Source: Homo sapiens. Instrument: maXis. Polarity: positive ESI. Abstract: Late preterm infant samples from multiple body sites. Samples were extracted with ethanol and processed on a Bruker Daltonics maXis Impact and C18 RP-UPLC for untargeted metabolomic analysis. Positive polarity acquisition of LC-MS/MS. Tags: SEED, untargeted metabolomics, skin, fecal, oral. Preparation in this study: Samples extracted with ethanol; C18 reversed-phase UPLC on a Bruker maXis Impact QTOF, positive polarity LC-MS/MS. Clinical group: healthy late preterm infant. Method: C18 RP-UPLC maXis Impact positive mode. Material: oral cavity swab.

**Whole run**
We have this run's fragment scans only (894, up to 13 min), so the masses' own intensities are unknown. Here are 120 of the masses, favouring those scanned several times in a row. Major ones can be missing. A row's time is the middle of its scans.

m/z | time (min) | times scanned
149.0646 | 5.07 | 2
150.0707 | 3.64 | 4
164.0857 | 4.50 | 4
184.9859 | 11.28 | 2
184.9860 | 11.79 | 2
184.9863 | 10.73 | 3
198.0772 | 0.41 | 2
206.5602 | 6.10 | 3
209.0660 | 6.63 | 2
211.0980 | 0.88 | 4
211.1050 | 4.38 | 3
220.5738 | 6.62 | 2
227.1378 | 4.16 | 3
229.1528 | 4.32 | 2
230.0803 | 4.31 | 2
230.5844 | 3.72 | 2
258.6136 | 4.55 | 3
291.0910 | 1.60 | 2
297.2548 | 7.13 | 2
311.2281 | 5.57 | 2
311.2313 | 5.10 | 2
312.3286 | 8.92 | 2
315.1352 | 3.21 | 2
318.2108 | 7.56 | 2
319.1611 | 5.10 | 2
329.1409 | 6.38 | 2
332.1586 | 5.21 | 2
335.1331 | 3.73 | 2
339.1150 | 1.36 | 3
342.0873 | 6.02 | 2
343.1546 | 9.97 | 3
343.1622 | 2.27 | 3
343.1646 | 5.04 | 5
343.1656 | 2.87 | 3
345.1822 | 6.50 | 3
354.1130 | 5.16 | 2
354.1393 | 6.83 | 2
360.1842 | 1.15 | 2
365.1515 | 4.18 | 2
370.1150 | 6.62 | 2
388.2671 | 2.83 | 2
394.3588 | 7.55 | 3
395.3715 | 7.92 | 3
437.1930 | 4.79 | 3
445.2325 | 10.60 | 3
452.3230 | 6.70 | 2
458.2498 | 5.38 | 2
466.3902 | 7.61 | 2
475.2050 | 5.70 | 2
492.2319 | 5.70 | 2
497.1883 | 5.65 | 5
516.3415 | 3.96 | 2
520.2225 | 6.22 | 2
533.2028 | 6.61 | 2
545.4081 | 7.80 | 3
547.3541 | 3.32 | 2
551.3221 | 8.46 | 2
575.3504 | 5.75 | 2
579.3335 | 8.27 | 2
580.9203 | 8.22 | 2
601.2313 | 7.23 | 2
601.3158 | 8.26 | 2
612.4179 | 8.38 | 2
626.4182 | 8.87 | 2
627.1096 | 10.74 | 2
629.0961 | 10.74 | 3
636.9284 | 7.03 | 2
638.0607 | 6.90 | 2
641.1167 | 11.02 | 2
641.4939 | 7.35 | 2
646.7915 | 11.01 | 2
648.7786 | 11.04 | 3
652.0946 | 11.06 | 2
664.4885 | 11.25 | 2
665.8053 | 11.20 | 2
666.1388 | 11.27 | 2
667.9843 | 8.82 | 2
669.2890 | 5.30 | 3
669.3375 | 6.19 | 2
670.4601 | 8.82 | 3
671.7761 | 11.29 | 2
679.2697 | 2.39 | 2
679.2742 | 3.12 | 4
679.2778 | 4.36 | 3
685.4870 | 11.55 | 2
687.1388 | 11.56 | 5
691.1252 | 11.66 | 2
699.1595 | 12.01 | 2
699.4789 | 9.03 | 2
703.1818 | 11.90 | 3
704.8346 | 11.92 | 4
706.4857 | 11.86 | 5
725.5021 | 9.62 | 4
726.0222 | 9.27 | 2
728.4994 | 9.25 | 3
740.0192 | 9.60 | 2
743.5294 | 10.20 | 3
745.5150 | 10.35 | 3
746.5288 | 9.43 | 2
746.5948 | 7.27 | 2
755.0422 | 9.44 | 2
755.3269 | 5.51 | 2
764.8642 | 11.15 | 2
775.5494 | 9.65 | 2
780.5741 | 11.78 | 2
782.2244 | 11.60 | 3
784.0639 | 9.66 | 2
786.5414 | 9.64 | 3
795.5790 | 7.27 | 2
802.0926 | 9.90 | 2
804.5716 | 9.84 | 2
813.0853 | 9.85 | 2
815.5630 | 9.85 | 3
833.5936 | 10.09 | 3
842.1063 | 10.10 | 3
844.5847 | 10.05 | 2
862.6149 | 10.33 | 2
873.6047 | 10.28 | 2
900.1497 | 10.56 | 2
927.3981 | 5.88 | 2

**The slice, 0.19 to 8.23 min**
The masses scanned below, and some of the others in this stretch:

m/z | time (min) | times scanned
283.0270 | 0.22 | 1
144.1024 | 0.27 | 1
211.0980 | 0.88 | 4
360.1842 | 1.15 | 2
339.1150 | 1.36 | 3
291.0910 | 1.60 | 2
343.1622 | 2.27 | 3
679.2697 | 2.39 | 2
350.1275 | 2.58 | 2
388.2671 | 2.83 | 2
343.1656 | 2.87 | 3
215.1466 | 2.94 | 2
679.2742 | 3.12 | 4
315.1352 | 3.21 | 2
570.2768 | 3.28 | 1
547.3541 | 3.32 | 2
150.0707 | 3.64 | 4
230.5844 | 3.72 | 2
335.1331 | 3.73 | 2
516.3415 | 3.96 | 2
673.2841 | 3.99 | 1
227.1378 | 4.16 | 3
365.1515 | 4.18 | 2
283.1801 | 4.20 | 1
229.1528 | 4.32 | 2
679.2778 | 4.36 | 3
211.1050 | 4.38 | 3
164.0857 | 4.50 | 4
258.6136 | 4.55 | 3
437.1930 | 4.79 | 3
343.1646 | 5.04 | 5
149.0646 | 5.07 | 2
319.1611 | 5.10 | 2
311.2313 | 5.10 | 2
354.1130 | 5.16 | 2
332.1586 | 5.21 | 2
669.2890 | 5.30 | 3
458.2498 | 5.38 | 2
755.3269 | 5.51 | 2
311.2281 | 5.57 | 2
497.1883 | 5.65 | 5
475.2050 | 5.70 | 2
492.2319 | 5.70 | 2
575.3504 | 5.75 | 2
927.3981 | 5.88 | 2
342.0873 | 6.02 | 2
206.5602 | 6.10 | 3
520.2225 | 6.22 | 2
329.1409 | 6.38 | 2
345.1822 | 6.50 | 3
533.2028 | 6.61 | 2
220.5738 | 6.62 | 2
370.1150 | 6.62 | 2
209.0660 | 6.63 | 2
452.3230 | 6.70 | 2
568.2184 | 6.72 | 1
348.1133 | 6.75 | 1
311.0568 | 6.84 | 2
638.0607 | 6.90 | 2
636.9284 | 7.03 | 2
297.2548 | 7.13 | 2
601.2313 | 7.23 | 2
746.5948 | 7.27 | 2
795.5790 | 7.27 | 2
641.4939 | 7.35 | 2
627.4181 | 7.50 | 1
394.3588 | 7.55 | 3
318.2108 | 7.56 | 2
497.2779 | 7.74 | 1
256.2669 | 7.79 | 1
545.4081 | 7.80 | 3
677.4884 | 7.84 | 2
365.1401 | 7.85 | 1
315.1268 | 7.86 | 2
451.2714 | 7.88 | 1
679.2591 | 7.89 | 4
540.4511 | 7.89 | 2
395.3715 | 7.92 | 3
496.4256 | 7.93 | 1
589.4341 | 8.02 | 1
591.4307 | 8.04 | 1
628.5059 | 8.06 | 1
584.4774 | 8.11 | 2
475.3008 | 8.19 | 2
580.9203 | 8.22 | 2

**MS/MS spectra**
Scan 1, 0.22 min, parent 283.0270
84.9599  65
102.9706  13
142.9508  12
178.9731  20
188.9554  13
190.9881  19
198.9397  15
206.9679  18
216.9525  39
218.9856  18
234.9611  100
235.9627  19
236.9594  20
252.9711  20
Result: Reads as inorganic or metal-containing ion. Estimated probability 0.80.

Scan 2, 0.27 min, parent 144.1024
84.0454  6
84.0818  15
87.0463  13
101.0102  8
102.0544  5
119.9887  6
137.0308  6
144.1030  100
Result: Tentative composition C7H14NO2+.

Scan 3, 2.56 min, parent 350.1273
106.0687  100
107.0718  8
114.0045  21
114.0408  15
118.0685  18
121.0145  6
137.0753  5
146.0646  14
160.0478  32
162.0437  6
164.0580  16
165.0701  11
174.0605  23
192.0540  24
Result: Not annotated.

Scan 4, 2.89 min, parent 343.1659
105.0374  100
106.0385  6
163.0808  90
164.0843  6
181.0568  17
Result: Tentative composition C19H23N2O4+. This scan alone may not settle the call. Some main peaks are unassigned, so the spectrum may be mixed.

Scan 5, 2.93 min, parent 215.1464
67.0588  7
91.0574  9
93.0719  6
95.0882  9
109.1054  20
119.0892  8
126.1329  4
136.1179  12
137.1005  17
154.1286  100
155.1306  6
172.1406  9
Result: Tentative composition C12H23OS+. This spectrum alone may not be enough to confirm it. Some main peaks are unassigned, so the spectrum may be mixed.

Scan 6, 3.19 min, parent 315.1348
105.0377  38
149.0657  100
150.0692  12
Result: Tentative composition C16H24ClO4+. This ion alone may not settle the call. Some main peaks are unassigned, so the spectrum may be mixed.

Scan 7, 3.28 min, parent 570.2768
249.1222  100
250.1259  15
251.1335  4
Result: Tentative composition C31H40NO9+. This ion alone may not settle the call. Estimated probability 0.65.

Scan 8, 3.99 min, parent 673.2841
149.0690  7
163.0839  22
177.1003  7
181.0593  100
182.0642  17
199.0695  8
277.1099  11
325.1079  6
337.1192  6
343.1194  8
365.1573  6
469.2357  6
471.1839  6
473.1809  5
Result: No confident match or formula.

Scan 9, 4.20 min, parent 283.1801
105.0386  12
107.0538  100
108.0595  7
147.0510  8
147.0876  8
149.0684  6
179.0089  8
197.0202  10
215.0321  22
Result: Formula candidates: C10H27N4O3S+, score 0.25.

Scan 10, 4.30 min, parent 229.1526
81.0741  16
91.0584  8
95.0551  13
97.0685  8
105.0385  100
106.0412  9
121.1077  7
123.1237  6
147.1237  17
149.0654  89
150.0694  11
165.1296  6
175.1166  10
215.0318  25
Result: Unknown.

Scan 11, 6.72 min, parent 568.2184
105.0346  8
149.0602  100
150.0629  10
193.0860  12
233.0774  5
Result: Likely formula C30H30O10 ([M+NH4]+, ion C30H34NO10+). Estimated probability 0.97.
Peak formulas, by exact mass:
105.0346 C7H5O+
149.0602 C9H9O2+
193.0860 C11H13O3+
Candidates for C30H30O10 [M+NH4]+, with the chance of each:
O=C(OCCOCCOC(=O)c1ccccc1C(=O)OCCOCCOC(=O)c1ccccc1)c1ccccc1 (in silico) 0.19
not listed 0.81

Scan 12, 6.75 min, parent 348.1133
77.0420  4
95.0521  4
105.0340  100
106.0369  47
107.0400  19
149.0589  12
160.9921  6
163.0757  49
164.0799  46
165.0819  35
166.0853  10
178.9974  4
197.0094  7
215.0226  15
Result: Unassigned.

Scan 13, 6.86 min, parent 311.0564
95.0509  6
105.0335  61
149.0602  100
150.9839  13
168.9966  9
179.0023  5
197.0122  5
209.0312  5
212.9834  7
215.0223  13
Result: By mass alone: 95.0509 C6H7O+.

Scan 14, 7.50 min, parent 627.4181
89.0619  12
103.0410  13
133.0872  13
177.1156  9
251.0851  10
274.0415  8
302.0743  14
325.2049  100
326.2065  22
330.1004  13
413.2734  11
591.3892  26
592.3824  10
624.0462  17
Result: Mass differences fit H2O + NH3 to 592.3824.

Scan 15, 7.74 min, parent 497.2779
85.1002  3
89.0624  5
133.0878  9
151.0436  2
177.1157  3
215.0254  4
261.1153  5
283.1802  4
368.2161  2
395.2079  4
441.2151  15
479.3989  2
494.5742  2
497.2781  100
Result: Tentative composition C24H42NaO9+. This scan alone may not settle the call. Estimated probability 0.71.
Peak formulas, by exact mass:
85.1002 C6H13+
133.0878 C6H13O3+
261.1153 C15H17O4+
441.2151 C20H34NaO9+ loss of C4H8
497.2781 C24H42NaO9+ precursor

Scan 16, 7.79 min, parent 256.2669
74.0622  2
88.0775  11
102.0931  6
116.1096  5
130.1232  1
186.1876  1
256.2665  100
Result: Tentative composition C16H34NO+. This scan alone may not settle the call. Estimated probability 0.64.
Peak formulas, by exact mass:
88.0775 C4H10NO+ loss of C12H24
102.0931 C5H12NO+ loss of C11H22
130.1232 C7H16NO+ loss of C9H18
186.1876 C11H24NO+ loss of C5H10
256.2665 C16H34NO+ precursor
Candidates for C16H33NO [M+H]+, with the chance of each:
Palmitamide, CCCCCCCCCCCCCCCC(N)=O 0.17
not listed 0.83

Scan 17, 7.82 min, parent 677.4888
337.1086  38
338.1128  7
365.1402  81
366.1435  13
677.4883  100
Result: Tentative composition C34H70NaO11+. This ion alone may not settle the call.

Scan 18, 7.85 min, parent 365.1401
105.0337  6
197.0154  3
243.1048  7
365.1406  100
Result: Likely formula C20H22O5 ([M+Na]+, ion C20H22NaO5+). Estimated probability 0.83. Likely class: Benzene and substituted derivatives. This scan alone may not settle the call.
Peak formulas, by exact mass:
105.0337 C7H5O+
243.1048 C15H15O3+ loss of C5H7NaO2
365.1406 C20H22NaO5+ precursor
Candidates for C20H22O5 [M+Na]+, with the chance of each:
Di(propylene glycol) dibenzoate, CC(COCC(C)OC(=O)c1ccccc1)OC(=O)c1ccccc1 0.23
2-(2-benzoyloxypropoxy)propyl benzoate, CC(COC(=O)c1ccccc1)OCC(C)OC(=O)c1ccccc1 0.16
3-(3-benzoyloxypropoxy)propyl benzoate, O=C(OCCCOCCCOC(=O)c1ccccc1)c1ccccc1 0.12
2-(1-benzoyloxypropan-2-yloxy)propyl benzoate, CC(COC(=O)c1ccccc1)OC(C)COC(=O)c1ccccc1 0.05
not listed 0.44

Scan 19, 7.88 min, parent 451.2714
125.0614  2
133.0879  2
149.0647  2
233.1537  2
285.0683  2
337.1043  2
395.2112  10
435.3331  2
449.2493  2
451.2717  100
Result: Tentative composition C23H40NaO7+. This ion alone may not settle the call.

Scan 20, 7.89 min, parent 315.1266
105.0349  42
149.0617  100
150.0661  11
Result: [M+H]+ of C18H18O5; probably Diethylene glycol dibenzoate, O=C(OCCOCCOC(=O)c1ccccc1)c1ccccc1 or a near isomer. Estimated probability 0.89.
Peak formulas, by exact mass:
105.0349 C7H5O+
149.0617 C9H9O2+ loss of C9H10O3
Candidates for C18H18O5 [M+H]+, with the chance of each:
Diethylene glycol dibenzoate, O=C(OCCOCCOC(=O)c1ccccc1)c1ccccc1 0.45
not listed 0.55

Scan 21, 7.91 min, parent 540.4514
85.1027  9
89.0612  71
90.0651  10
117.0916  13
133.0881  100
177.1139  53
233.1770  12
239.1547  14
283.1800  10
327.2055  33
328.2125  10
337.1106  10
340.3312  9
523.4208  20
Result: Tentative composition C28H62NO8+. This scan alone may not settle the call. Estimated probability 0.74.
Peak formulas, by exact mass:
85.1027 C6H13+
117.0916 C6H13O2+
233.1770 C12H25O4+
327.2055 C14H31O8+
523.4208 C28H59O8+ loss of NH3

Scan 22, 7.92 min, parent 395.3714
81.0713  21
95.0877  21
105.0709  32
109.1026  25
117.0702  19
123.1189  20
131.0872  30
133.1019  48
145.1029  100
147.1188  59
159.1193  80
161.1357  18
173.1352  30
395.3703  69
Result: Tentative composition C29H47+. This scan alone may not settle the call. Estimated probability 0.69.
Peak formulas, by exact mass:
81.0713 C6H9+
105.0709 C8H9+
109.1026 C8H13+
117.0702 C9H9+
123.1189 C9H15+
131.0872 C10H11+
133.1019 C10H13+
145.1029 C11H13+
147.1188 C11H15+
395.3703 C29H47+ precursor

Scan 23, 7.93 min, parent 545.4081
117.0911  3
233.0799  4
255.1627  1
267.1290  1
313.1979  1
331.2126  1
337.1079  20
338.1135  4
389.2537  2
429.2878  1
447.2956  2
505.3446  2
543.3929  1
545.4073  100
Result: Tentative composition C28H58NaO8+. This ion alone may not settle the call.

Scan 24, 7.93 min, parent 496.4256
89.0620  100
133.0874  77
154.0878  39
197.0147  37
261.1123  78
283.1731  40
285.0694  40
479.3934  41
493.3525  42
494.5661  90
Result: Tentative composition C26H58NO7+. This scan alone may not settle the call.

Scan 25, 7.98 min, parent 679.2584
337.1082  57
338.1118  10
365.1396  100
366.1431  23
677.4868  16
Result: Formula candidates: C33H43O15+, score 0.32.

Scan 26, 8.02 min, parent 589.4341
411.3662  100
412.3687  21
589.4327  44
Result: Tentative composition C30H62NaO9+. This ion alone may not settle the call.

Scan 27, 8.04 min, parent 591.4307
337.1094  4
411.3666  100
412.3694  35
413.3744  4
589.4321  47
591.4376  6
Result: Likely formula C35H58O7 ([M+H]+, ion C35H59O7+). This scan alone may not settle the call. Estimated probability 0.86.
Peak formulas, by exact mass:
411.3666 C29H47O+ loss of C6H12O6
Candidates for C35H58O7 [M+H]+, with the chance of each:
CCC(CCC(C)C1CCC2C3C(=O)C=C4CC(OC5OC(CO)C(O)C(O)C5O)CCC4(C)C3CCC12C)C(C)C 0.38
not listed 0.62

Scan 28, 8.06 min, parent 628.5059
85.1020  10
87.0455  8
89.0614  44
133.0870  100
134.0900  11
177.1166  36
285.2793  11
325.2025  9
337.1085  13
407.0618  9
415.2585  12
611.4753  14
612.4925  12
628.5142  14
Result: Tentative composition C32H70NO10+. This scan alone may not settle the call. Estimated probability 0.75.
Peak formulas, by exact mass:
85.1020 C6H13+
87.0455 C4H7O2+
89.0614 C4H9O2+
133.0870 C6H13O3+
285.2793 C18H37O2+
325.2025 C18H29O5+
415.2585 C18H39O10+
611.4753 C32H67O10+ loss of NH3

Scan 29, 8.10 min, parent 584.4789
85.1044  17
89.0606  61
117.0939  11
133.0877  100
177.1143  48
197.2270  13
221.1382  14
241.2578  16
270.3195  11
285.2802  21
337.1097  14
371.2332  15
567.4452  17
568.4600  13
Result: Composition C30H66NO9+; not identified further. Estimated probability 1.00.
Peak formulas, by exact mass:
89.0606 C4H9O2+
133.0877 C6H13O3+
197.2270 C14H29+
221.1382 C10H21O5+
285.2802 C18H37O2+
567.4452 C30H63O9+ loss of NH3

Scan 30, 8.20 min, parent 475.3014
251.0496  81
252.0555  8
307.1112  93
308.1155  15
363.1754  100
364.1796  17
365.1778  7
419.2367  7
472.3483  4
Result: Likely formula C28H43O4P ([M+H]+, ion C28H44O4P+). Estimated probability 0.90. Likely class: Organic phosphoric acids and derivatives.
Peak formulas, by exact mass:
307.1112 C16H20O4P+ loss of C12H24
363.1754 C20H28O4P+ loss of C8H16
419.2367 C24H36O4P+ loss of C4H8

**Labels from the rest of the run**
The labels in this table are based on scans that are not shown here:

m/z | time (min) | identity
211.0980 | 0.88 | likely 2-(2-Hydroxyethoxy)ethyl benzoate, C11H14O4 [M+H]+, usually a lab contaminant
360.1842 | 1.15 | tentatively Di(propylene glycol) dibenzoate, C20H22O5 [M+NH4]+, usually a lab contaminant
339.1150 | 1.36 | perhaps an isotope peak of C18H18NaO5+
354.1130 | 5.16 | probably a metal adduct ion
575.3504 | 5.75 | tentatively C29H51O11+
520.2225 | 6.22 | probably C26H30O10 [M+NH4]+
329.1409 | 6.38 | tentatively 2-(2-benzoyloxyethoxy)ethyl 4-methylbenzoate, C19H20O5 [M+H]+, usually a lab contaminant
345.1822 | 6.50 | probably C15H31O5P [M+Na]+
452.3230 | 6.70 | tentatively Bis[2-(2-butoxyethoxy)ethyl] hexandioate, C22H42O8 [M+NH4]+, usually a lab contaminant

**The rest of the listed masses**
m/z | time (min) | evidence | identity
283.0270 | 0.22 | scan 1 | probably an inorganic or metal-containing ion
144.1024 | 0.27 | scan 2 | tentatively C7H14NO2+
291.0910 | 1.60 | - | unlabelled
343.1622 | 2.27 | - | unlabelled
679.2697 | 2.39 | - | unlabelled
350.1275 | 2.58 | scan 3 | unlabelled
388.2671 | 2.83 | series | likely an ethoxylated polymer, in a series 44.026 Da apart in neutral mass
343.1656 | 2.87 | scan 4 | tentatively C19H23N2O4+ (the spectrum may be mixed)
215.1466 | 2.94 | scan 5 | tentatively C12H23OS+ (the spectrum may be mixed)
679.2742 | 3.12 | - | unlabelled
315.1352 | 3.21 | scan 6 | tentatively C16H24ClO4+ (the spectrum may be mixed)
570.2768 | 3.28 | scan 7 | tentatively C31H40NO9+
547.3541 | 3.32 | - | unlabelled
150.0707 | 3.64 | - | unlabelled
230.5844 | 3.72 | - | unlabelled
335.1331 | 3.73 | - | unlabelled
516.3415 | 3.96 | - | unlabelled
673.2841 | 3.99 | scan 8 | unlabelled
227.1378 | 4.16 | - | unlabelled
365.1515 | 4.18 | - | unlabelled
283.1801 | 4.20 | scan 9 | unlabelled
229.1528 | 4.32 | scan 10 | unlabelled
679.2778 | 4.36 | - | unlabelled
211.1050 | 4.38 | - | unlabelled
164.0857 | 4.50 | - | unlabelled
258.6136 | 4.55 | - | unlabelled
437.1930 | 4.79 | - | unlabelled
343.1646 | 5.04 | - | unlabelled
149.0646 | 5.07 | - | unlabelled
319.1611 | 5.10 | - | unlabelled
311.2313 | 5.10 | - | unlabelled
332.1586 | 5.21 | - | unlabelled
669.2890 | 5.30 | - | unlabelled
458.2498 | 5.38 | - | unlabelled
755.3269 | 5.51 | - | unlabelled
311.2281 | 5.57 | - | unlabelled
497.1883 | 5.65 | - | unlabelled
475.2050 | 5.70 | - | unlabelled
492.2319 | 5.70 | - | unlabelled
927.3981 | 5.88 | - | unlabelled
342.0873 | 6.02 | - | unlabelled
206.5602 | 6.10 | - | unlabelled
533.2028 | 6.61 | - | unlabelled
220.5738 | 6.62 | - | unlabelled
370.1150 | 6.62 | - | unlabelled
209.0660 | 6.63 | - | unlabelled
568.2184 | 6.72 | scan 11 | probably C30H30O10 [M+NH4]+
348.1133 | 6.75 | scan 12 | unlabelled
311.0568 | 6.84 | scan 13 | unlabelled
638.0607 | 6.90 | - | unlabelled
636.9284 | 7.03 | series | likely an ethoxylated polymer, in a series 44.026 Da apart in neutral mass
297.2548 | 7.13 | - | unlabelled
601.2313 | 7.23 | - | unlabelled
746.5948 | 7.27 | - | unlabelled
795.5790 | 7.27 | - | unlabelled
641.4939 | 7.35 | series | likely an ethoxylated polymer, in a series 44.026 Da apart in neutral mass
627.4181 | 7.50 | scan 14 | unlabelled
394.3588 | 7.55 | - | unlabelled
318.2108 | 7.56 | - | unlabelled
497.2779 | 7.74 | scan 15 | tentatively C24H42NaO9+
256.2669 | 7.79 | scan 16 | tentatively C16H34NO+
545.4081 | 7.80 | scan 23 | tentatively C28H58NaO8+
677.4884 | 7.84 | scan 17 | tentatively C34H70NaO11+
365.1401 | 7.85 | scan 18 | probably C20H22O5 [M+Na]+
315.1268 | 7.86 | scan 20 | likely Diethylene glycol dibenzoate or an isomer, C18H18O5 [M+H]+, usually a lab contaminant
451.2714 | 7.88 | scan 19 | tentatively C23H40NaO7+
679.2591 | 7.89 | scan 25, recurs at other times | unlabelled (perhaps background, or a peak's tail)
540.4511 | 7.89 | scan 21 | tentatively C28H62NO8+, in a PEG-type series, so probably a contaminant
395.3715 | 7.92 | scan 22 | tentatively C29H47+
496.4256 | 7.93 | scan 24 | tentatively C26H58NO7+, in a PEG-type series, so probably a contaminant
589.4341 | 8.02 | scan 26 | tentatively C30H62NaO9+
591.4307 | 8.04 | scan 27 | probably C35H58O7 [M+H]+
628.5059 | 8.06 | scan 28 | tentatively C32H70NO10+, in a PEG-type series, so probably a contaminant
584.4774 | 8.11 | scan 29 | C30H66NO9+, in a PEG-type series, so probably a contaminant
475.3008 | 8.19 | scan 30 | probably C28H43O4P [M+H]+
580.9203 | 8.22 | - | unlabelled